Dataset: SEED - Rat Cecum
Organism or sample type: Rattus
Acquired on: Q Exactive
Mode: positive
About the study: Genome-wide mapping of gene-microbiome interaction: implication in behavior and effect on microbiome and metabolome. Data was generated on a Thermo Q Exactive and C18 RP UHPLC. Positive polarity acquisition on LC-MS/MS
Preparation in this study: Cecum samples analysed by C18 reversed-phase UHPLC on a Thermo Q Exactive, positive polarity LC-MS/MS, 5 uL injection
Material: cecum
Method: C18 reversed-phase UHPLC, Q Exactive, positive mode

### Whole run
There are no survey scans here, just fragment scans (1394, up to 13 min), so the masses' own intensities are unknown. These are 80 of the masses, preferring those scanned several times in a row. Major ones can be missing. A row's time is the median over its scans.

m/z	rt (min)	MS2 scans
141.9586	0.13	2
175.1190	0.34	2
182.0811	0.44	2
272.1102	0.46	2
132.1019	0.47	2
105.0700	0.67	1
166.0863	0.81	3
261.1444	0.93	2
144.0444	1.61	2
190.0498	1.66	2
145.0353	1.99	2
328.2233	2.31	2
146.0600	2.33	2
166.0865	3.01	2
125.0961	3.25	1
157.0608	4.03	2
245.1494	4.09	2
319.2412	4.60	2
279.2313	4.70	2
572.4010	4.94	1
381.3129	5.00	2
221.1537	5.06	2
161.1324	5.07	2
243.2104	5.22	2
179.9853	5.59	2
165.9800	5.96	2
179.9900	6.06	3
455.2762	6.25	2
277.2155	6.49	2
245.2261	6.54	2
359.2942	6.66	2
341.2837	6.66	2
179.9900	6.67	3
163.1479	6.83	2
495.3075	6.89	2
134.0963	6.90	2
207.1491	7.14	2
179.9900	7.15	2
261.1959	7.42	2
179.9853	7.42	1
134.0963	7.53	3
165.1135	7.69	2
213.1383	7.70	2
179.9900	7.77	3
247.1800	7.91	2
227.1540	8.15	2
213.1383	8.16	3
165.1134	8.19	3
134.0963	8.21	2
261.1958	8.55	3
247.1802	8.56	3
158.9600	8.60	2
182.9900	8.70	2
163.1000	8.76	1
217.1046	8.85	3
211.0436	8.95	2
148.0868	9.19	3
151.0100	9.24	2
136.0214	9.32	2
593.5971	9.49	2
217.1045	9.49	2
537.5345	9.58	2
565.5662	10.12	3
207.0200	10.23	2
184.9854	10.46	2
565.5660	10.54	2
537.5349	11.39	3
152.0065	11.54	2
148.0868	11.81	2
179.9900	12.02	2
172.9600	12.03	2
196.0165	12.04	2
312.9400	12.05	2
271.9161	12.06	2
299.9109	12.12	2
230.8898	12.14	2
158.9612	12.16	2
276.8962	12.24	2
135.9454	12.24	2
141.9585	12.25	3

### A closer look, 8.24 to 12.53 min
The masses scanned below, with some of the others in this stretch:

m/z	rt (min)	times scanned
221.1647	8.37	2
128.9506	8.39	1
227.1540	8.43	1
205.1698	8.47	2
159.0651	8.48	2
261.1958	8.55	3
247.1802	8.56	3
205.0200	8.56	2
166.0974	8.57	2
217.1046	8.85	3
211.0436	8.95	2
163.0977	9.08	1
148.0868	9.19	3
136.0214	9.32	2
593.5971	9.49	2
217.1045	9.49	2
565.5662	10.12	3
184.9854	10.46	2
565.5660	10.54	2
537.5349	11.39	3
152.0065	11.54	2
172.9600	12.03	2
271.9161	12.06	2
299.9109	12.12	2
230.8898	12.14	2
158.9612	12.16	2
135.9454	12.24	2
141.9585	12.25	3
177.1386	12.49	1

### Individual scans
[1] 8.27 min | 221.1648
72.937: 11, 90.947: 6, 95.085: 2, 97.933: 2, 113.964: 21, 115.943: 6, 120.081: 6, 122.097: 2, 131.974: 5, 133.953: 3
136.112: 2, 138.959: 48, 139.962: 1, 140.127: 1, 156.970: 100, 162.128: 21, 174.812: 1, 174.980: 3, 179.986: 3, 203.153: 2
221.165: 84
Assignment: Likely inorganic or metal-containing ion. Confidence 0.80.

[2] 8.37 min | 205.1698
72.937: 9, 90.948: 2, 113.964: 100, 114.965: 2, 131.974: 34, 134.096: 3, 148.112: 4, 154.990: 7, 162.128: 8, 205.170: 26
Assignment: Tentative composition C13H21N2+. The call may need more than this one scan. Some main peaks are unassigned, so the spectrum may be mixed.

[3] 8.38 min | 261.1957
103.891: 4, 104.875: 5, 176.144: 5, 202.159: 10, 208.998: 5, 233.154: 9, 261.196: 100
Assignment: Tentative composition C16H25N2O+.

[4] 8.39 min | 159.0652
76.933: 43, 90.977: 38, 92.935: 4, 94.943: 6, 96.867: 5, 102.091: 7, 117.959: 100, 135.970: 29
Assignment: Likely inorganic or metal-containing ion. Confidence 0.80.

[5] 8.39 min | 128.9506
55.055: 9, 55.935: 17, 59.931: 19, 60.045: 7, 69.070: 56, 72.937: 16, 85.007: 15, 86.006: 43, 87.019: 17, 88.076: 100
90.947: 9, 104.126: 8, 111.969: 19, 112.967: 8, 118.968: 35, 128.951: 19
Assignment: Likely inorganic or metal-containing ion. A better scan would help confirm this. Confidence 0.78.

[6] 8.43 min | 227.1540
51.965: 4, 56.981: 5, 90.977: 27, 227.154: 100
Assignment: Tentative composition C15H19N2+.

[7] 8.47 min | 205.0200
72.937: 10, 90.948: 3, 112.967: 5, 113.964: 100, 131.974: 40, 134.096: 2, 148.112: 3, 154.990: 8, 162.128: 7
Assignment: Likely inorganic or metal-containing ion. Confidence 0.80.

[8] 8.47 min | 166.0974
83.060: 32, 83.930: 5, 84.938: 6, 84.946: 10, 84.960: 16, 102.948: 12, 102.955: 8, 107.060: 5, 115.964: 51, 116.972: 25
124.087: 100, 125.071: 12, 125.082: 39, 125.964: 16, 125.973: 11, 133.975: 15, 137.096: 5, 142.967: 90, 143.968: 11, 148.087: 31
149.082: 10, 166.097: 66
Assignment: Ion C8H12N3O+, likely [M+H]+ of C8H11N3O; structure open.

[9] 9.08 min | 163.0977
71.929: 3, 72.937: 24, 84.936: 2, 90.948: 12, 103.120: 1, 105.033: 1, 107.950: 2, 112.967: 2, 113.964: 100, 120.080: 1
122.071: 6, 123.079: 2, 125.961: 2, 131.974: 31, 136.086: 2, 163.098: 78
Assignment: The ion is C8H11N4+. A better scan would help confirm this. Some main peaks are unassigned, so the spectrum may be mixed.

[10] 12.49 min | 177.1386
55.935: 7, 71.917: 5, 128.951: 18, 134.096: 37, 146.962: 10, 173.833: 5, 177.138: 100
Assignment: Ion C11H17N2+, likely [M+H]+ of C11H16N2; structure open.

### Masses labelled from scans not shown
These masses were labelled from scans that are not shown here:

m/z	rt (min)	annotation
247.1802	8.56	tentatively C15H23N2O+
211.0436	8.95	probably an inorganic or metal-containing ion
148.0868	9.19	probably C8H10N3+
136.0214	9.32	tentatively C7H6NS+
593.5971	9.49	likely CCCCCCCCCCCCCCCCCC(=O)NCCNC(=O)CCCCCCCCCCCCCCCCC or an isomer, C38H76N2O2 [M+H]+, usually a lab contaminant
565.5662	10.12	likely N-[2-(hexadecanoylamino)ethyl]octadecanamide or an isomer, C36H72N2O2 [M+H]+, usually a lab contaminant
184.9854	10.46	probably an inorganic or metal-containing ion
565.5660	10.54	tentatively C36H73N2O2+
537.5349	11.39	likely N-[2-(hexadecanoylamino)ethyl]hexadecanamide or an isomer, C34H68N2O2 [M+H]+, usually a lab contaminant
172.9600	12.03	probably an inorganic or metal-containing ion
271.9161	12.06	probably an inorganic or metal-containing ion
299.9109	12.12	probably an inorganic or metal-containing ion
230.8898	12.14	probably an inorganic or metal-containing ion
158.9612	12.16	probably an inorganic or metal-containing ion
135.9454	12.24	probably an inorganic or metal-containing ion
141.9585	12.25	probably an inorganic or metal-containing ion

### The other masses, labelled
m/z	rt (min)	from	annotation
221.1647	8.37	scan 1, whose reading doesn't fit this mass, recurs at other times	unknown (perhaps background, or a peak's tail)
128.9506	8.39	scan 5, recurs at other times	probably an inorganic or metal-containing ion (perhaps background, or a peak's tail)
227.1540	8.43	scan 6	tentatively C15H19N2+
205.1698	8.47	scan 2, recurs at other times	tentatively C13H21N2+ (the spectrum may be mixed) (perhaps background, or a peak's tail)
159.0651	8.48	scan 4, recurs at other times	probably an inorganic or metal-containing ion (perhaps background, or a peak's tail)
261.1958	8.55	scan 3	tentatively C16H25N2O+
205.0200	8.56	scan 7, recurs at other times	probably an inorganic or metal-containing ion (perhaps background, or a peak's tail)
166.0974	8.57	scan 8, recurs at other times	probably C8H11N3O [M+H]+ (perhaps background, or a peak's tail)
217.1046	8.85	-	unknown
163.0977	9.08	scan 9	probably C8H11N4+ (the spectrum may be mixed)
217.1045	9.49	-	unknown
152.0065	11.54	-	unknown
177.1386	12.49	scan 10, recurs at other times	probably C11H16N2 [M+H]+ (perhaps background, or a peak's tail)